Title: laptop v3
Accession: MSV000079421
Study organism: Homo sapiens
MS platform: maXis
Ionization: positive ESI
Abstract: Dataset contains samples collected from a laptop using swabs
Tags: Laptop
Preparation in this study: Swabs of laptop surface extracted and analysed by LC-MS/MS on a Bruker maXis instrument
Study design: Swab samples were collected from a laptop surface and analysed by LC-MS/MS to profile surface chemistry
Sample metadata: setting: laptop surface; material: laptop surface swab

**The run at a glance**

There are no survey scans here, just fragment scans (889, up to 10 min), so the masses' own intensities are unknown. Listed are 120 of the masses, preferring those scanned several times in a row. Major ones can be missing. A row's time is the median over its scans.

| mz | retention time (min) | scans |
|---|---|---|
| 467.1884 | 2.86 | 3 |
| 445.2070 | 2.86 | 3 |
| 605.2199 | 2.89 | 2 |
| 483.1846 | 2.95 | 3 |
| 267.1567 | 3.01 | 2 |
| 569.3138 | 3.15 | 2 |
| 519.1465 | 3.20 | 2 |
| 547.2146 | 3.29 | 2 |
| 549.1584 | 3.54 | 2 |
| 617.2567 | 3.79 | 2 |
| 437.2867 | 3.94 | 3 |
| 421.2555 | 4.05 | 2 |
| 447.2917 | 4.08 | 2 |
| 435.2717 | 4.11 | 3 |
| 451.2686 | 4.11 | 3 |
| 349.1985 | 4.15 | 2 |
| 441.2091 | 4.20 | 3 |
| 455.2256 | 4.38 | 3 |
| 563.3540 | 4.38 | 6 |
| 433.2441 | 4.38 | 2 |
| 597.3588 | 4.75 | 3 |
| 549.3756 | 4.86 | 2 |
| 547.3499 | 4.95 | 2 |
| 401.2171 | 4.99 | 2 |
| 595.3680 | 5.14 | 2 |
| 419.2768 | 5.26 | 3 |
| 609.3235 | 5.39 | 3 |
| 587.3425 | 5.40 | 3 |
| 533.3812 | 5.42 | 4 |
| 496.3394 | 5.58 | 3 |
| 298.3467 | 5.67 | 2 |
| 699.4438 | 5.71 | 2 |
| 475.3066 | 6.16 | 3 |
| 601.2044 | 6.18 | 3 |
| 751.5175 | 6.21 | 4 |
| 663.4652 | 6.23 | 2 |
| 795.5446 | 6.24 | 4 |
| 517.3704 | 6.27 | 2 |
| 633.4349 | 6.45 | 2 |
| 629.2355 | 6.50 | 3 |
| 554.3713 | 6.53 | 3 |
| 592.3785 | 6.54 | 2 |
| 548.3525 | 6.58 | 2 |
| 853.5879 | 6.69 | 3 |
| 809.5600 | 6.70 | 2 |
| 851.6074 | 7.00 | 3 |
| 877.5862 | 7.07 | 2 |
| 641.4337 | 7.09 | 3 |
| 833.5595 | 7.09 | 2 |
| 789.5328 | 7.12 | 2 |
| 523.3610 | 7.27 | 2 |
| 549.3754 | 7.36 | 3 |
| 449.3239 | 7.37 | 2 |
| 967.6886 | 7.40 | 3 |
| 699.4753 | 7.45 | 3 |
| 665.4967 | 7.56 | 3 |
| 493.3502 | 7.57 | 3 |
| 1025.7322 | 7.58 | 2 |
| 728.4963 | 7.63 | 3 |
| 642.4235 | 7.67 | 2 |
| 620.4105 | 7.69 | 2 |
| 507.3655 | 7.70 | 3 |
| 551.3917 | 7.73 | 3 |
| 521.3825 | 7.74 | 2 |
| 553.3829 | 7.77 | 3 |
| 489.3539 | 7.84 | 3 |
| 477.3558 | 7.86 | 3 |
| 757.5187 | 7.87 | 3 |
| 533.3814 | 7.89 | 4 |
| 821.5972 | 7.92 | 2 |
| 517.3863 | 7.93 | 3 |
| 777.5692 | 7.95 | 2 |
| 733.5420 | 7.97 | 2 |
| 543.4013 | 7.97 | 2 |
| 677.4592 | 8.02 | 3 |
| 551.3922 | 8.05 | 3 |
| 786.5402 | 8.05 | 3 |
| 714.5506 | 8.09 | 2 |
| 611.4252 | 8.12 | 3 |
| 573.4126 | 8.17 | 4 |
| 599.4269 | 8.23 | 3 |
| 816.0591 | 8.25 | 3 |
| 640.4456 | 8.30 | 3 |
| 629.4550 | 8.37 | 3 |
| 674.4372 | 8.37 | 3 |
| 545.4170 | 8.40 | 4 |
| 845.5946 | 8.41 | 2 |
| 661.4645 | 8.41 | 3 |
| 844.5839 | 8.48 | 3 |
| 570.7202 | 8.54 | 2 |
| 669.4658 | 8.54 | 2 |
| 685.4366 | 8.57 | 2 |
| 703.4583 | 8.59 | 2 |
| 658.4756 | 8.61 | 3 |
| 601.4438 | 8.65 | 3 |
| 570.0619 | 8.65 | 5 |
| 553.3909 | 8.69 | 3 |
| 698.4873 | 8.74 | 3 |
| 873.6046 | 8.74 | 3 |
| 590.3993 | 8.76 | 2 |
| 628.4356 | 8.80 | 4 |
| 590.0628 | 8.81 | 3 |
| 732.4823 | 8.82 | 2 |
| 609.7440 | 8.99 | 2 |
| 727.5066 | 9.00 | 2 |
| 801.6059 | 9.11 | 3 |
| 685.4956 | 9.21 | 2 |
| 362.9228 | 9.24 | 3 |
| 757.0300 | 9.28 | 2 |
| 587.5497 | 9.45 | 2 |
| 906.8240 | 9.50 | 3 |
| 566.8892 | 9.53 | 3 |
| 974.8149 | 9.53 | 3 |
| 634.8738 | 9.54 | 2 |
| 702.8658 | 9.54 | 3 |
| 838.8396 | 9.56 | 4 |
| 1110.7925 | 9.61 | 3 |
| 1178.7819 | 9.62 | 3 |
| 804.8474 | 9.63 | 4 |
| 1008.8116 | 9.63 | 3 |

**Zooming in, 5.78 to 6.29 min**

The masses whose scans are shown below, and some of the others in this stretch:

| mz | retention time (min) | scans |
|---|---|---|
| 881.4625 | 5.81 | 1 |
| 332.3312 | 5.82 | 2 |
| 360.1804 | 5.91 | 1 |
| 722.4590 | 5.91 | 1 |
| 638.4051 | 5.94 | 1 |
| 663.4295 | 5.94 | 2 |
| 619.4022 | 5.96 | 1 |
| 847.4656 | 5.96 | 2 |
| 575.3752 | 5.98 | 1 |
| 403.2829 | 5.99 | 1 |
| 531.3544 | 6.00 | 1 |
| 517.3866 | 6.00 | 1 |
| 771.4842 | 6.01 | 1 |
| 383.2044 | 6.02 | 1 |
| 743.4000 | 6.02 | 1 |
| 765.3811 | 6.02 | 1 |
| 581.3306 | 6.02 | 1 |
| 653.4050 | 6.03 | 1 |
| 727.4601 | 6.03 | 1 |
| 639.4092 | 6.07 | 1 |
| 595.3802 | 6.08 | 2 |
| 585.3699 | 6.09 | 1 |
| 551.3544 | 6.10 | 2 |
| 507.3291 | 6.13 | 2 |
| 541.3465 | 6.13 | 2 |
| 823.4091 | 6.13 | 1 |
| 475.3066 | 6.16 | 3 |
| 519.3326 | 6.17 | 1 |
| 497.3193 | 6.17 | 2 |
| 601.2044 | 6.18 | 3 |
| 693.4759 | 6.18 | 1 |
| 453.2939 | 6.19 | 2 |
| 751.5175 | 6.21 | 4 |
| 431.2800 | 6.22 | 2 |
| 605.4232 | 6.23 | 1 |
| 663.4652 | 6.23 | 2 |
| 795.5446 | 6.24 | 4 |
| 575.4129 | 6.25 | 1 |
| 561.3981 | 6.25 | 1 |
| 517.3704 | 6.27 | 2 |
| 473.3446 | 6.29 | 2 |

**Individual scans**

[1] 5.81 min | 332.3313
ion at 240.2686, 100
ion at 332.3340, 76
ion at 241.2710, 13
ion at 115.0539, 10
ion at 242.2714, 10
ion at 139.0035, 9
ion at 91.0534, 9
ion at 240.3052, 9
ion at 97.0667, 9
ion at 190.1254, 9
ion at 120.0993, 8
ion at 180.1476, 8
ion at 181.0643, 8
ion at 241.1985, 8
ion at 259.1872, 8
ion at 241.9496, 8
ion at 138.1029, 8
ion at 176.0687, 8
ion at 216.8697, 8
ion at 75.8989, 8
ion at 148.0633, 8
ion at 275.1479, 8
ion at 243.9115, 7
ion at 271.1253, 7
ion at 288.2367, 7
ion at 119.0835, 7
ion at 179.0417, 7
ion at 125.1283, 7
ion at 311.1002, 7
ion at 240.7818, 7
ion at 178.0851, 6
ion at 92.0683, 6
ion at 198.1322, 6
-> Fragments with one fitting formula: 115.0539 C9H7+, 91.0534 C7H7+.

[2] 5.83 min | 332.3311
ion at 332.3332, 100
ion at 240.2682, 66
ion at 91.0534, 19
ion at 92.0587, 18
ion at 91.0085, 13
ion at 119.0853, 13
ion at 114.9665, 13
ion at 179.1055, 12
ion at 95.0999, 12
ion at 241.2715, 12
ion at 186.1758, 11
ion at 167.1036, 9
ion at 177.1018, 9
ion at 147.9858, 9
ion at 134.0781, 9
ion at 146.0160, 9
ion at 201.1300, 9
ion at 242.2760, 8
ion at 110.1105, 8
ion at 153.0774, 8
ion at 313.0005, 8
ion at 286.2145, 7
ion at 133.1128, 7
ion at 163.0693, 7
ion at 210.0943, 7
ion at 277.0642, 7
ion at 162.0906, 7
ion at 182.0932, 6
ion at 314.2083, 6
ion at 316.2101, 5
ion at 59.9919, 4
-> [M]+ of C23H42N; a weak lead is Benzyl-dimethyl-tetradecylammonium, CCCCCCCCCCCCCC[N+](C)(C)Cc1ccccc1 or something close to it.

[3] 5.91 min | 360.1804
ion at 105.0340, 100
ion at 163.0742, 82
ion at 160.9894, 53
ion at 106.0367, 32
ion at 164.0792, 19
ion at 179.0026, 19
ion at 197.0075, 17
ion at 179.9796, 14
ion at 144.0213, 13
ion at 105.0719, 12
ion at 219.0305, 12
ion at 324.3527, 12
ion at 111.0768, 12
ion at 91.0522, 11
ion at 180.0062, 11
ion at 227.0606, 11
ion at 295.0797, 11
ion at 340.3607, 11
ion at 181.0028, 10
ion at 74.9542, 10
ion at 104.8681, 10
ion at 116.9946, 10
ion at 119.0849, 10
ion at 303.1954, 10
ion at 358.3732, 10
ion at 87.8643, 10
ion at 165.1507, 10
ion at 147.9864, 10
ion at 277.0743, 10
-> Ion formula C20H26NO5+; adduct and structure open. Some main peaks are unassigned, so the spectrum may be mixed.

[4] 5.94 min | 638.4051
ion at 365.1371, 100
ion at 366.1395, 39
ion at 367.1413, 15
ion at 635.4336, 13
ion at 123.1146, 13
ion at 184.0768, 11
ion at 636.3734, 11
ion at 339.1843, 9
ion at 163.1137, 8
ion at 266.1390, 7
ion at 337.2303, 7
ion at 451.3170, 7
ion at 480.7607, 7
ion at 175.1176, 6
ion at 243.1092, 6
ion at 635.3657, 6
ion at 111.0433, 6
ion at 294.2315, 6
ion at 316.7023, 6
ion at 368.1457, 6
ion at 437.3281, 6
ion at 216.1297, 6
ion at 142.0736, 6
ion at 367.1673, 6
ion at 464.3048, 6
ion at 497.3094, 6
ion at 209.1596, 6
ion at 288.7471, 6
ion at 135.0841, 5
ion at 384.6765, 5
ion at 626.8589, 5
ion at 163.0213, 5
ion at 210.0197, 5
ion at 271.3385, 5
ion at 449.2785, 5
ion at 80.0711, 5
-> Ion formula probably C38H56NO7+. Confidence 0.60.
Peak assignments: 111.0433: C6H7O2+; 184.0768: C12H10NO+; 266.1390: C14H20NO4+; 365.1371: C22H21O5+

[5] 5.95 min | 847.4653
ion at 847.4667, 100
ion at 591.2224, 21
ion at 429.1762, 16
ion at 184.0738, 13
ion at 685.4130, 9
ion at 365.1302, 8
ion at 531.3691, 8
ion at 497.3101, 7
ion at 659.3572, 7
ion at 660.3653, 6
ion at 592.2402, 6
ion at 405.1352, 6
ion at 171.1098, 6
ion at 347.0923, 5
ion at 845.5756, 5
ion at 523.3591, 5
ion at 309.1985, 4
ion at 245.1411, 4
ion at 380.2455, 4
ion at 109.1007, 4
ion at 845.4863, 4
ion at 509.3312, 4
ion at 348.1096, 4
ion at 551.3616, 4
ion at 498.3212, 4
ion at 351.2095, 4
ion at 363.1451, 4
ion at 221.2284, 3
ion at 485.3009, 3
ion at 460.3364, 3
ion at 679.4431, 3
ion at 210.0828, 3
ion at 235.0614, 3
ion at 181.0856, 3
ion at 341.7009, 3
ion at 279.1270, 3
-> Neutral losses: C6H10O5 to 685.4130, C12H20O10 to 523.3591. Fragments with one fitting formula: 109.1007 C8H13+.

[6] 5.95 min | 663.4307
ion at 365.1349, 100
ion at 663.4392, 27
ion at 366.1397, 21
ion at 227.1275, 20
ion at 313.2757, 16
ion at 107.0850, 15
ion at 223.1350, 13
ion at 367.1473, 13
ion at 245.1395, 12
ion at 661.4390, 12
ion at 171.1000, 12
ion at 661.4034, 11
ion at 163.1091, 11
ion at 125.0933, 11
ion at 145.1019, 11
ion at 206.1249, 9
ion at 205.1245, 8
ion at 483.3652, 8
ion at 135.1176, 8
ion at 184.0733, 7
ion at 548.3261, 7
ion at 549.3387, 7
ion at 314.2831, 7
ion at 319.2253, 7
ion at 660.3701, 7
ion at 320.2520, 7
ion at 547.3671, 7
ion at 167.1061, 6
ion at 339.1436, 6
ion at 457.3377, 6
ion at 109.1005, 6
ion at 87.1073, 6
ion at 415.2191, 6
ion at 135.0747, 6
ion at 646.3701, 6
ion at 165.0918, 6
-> Fragments with one fitting formula: 165.0918 C10H13O2+, 145.1019 C11H13+, 135.1176 C10H15+, 109.1005 C8H13+, 107.0850 C8H11+.

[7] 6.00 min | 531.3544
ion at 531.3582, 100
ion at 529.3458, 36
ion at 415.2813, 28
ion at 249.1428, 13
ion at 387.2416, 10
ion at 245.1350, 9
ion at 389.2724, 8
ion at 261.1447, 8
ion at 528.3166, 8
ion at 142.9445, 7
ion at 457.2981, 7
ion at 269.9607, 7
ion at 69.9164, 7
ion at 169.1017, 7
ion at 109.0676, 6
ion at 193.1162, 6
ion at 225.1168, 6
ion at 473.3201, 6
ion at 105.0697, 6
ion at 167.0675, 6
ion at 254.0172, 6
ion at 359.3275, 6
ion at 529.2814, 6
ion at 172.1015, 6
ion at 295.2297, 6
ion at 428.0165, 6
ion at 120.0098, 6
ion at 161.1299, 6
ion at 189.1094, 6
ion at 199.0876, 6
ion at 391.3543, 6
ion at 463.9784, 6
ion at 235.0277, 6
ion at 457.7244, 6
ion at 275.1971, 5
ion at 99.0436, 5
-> Fragments with one fitting formula: 169.1017 C13H13+, 105.0697 C8H9+.

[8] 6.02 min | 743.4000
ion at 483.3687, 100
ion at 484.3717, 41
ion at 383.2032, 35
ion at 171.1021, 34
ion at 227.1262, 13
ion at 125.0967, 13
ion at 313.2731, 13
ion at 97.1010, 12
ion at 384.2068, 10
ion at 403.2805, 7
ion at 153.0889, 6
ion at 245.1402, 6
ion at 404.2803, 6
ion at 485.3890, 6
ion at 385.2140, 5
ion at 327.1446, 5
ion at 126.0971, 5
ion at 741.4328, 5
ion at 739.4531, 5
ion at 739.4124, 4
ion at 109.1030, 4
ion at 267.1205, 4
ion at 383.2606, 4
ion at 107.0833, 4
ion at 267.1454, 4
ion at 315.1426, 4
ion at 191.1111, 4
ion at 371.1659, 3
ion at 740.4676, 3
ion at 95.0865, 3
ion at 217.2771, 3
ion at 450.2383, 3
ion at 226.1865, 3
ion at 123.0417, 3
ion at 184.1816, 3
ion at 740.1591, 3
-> Likely the lipid PI 25:1;O2 (C34H63O15P, [M+H]+). Confidence 0.75.
Peak assignments: 97.1010: C7H13+; 125.0967: C8H13O+; 171.1021: C9H15O3+; 227.1262: C12H19O4+; 313.2731: C19H37O3+; 327.1446: C16H23O7+; 483.3687: C28H51O6+

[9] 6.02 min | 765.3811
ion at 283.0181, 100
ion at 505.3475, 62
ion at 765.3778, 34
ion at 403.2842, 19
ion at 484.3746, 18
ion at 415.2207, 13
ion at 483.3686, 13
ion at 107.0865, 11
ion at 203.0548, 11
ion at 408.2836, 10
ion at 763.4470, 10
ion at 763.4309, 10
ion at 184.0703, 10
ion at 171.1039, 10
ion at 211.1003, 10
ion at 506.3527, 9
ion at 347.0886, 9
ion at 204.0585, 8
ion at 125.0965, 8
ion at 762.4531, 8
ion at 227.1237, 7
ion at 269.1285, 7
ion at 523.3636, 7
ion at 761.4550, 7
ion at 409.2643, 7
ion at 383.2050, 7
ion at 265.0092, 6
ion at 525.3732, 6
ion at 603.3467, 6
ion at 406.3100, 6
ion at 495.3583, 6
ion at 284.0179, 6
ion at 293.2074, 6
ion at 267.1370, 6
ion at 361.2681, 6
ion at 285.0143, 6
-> Elutes with scan 8, and together they fit one molecule, C34H63O15P, as [M+H]+ there and [M+Na]+ here. Tentatively the lipid PI 25:1;O2 (C34H63O15P, [M+Na]+). Confidence 0.62.
Peak assignments: 107.0865: C8H11+; 125.0965: C8H13O+; 203.0548: C8H11O6+; 283.0181: C6H13NaO9P+; 293.2074: C16H30NaO3+; 483.3686: C28H51O6+; 505.3475: C28H50NaO6+; 765.3778: C34H63NaO15P+ (precursor)

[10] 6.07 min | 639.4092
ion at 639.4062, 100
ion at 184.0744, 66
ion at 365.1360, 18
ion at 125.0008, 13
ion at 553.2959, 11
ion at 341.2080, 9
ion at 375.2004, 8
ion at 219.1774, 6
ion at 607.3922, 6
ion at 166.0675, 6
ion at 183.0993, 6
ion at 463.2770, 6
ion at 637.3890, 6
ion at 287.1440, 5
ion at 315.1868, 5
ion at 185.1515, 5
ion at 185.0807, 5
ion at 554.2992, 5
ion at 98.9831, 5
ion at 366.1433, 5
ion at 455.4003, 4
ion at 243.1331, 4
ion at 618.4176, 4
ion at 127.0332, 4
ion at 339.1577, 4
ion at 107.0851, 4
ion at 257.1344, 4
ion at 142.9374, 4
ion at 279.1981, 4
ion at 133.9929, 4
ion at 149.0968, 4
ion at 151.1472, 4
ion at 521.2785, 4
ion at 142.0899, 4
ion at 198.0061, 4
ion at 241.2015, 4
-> Fragments with one fitting formula: 149.0968 C10H13O+, 107.0851 C8H11+.

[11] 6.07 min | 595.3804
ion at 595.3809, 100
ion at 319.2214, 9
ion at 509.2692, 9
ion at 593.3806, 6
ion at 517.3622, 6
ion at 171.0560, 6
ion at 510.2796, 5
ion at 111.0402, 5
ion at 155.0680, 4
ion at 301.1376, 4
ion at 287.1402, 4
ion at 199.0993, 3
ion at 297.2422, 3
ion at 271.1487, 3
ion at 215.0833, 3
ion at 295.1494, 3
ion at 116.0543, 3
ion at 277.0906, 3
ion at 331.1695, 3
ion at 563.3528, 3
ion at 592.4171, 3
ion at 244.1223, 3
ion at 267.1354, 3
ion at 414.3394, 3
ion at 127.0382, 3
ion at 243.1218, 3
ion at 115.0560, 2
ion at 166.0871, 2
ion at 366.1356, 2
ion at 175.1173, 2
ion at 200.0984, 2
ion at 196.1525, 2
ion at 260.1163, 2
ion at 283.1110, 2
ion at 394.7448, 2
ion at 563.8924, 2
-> Ion formula C31H56NaO9+; adduct and structure open. A better scan would help confirm this.

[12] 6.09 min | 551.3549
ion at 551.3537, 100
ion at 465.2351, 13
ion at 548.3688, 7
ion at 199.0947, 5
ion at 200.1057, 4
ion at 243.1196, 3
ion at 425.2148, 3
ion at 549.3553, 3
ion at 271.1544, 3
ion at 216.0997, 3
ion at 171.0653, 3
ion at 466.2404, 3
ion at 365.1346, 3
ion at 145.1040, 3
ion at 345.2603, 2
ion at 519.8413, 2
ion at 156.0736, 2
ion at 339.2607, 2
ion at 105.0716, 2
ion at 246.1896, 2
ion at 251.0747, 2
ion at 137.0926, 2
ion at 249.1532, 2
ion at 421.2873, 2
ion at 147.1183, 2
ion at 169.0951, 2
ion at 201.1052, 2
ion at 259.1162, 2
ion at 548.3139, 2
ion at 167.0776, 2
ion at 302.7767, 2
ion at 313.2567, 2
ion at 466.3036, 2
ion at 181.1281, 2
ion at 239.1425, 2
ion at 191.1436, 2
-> Ion formula probably C29H52NaO8+.

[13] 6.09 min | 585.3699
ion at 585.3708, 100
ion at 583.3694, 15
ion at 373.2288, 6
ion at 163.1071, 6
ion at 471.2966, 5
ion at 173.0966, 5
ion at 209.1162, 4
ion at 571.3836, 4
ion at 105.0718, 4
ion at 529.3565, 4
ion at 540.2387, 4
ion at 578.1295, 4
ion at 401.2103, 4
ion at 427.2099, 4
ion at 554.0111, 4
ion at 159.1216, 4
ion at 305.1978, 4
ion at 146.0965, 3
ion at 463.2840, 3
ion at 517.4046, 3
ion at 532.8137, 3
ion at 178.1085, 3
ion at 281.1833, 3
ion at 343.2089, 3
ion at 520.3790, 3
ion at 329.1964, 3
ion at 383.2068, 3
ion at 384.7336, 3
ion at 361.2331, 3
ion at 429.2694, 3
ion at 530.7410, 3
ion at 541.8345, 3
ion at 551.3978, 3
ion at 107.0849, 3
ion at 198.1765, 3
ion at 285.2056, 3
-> Fragments with one fitting formula: 163.1071 C6H15N2O3+, 146.0965 C10H12N+, 107.0849 C8H11+.

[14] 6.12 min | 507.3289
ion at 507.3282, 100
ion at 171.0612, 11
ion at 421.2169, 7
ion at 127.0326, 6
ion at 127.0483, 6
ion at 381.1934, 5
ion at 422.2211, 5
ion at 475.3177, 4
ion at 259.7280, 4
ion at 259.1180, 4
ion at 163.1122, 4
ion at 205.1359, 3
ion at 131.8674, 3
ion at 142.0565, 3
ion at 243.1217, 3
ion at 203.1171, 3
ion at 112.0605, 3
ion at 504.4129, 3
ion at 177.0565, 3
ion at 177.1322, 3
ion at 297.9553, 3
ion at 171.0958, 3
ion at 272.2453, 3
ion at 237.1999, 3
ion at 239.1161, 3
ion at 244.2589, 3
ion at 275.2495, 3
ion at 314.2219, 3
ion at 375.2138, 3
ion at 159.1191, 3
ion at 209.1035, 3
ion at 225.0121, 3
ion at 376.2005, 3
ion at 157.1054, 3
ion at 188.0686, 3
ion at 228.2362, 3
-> Ion formula C29H47O7+; adduct and structure open. A better scan would help confirm this.

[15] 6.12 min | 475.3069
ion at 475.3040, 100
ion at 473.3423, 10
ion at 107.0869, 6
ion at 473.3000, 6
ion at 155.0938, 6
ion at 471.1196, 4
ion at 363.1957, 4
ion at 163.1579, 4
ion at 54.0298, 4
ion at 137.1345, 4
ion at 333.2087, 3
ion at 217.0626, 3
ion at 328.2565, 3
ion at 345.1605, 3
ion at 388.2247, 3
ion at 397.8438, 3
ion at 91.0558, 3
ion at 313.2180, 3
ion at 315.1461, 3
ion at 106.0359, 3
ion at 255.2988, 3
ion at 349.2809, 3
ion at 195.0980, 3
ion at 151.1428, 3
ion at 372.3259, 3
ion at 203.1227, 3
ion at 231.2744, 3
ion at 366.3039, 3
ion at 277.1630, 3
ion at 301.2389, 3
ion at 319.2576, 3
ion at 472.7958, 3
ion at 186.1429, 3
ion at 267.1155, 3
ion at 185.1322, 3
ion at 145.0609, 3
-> Ion formula probably C28H43O6+. A better scan would help confirm this.

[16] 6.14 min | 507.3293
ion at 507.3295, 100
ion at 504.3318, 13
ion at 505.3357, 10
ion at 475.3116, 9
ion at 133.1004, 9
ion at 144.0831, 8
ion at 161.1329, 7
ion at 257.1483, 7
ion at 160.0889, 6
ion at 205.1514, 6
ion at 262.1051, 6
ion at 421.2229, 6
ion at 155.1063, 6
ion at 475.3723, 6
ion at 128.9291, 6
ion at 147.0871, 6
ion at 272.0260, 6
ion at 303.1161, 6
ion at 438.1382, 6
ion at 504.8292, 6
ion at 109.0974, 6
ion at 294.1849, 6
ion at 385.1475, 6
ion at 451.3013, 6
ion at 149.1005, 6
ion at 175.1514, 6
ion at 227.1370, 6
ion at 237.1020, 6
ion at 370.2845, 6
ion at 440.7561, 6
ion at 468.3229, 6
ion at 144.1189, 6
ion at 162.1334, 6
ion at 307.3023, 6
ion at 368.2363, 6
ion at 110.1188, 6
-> Ion formula probably C29H47O7+. A better scan would help confirm this.

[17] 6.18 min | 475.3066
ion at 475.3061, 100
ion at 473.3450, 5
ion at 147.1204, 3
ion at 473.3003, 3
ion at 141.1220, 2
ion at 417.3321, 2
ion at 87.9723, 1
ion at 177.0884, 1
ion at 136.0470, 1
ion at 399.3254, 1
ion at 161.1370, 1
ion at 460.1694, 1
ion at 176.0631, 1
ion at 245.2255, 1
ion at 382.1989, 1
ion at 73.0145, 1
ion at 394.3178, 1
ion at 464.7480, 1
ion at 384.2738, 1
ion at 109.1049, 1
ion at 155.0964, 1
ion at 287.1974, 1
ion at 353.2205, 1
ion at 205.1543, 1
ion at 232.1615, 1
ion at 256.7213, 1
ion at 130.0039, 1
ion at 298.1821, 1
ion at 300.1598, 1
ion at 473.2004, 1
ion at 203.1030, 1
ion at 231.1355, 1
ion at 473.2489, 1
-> Ion formula probably C28H43O6+. A better scan would help confirm this.

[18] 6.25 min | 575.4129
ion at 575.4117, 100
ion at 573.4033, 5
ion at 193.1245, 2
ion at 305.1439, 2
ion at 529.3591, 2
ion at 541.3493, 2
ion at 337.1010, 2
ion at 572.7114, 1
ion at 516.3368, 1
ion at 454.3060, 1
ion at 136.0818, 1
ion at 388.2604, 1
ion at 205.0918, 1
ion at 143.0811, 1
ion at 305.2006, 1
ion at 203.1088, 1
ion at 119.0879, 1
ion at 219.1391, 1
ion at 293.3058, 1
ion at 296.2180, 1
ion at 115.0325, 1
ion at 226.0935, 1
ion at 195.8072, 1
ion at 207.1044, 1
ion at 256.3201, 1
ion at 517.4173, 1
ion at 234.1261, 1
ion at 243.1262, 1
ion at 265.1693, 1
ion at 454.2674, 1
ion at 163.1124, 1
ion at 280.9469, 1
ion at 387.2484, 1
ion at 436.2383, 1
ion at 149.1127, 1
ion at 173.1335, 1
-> Neutral losses: C3H9N to 516.3368. Fragments with one fitting formula: 173.1335 C13H17+, 163.1124 C11H15O+, 143.0811 C6H11N2O2+.

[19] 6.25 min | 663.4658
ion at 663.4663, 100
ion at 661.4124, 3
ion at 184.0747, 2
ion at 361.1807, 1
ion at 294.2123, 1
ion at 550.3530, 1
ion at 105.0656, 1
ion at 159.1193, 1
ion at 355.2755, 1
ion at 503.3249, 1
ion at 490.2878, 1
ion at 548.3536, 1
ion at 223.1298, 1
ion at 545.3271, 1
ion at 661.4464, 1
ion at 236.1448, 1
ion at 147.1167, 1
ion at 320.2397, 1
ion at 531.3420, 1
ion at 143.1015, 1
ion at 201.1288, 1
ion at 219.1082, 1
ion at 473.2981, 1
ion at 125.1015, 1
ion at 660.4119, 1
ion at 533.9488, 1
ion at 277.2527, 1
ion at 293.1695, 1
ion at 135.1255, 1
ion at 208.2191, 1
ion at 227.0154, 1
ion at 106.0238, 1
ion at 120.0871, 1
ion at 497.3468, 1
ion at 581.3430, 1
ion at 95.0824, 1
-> Fragments with one fitting formula: 147.1167 C11H15+, 105.0656 C3H9N2O2+.

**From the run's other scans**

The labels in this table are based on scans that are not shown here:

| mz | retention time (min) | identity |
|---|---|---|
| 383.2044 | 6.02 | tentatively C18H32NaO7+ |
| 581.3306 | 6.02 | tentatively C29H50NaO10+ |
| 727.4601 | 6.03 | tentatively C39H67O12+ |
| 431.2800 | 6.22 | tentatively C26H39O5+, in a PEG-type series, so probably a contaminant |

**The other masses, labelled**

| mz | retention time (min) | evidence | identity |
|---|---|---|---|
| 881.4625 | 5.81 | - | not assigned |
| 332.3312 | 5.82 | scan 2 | tentatively Benzyl-dimethyl-tetradecylammonium or an isomer, C23H42N [M]+, usually a lab contaminant |
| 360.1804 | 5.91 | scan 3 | probably C20H26NO5+ (the spectrum may be mixed) |
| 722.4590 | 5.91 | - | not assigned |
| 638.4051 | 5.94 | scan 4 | tentatively C38H56NO7+ |
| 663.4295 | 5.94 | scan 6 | not assigned |
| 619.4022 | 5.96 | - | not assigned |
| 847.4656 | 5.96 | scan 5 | not assigned |
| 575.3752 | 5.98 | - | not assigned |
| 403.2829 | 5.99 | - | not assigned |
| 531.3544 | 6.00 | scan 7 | not assigned |
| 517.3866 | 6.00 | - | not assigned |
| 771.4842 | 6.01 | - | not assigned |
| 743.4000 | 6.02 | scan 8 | likely PI 25:1;O2, C34H63O15P [M+H]+ |
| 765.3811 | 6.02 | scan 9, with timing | probably [M+Na]+ of the molecule that gives 743.4000 (likely PI 25:1;O2) |
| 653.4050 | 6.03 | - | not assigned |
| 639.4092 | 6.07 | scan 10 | not assigned |
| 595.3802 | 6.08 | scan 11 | probably C31H56NaO9+ |
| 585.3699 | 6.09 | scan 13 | not assigned |
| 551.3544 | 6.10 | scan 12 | tentatively C29H52NaO8+ |
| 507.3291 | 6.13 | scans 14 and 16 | probably C29H47O7+ |
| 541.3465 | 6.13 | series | likely a PEG-type polymer or detergent, in a series with steps of C2H4O |
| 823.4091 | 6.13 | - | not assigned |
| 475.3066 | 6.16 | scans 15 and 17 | tentatively C28H43O6+, in a PEG-type series, so probably a contaminant |
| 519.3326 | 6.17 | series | likely a PEG-type polymer or detergent, in a series with steps of C2H4O |
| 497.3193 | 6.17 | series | likely a PEG-type polymer or detergent, in a series with steps of C2H4O |
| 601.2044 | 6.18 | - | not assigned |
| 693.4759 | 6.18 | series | likely a PEG-type polymer or detergent, in a series with steps of C2H4O |
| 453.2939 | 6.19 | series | likely a PEG-type polymer or detergent, in a series with steps of C2H4O |
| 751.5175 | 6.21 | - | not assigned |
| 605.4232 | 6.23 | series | likely a PEG-type polymer or detergent, in a series with steps of C2H4O |
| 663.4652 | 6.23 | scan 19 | not assigned |
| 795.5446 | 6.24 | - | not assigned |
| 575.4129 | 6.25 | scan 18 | not assigned |
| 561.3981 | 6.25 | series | likely a PEG-type polymer or detergent, in a series with steps of C2H4O |
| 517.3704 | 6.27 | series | likely a PEG-type polymer or detergent, in a series with steps of C2H4O |
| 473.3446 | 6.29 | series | likely a PEG-type polymer or detergent, in a series with steps of C2H4O |

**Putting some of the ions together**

- At 6.02 min, 2 masses probably come from one molecule, likely PI 25:1;O2 (C34H63O15P): 743.4000 [M+H]+ and 765.3811 [M+Na]+.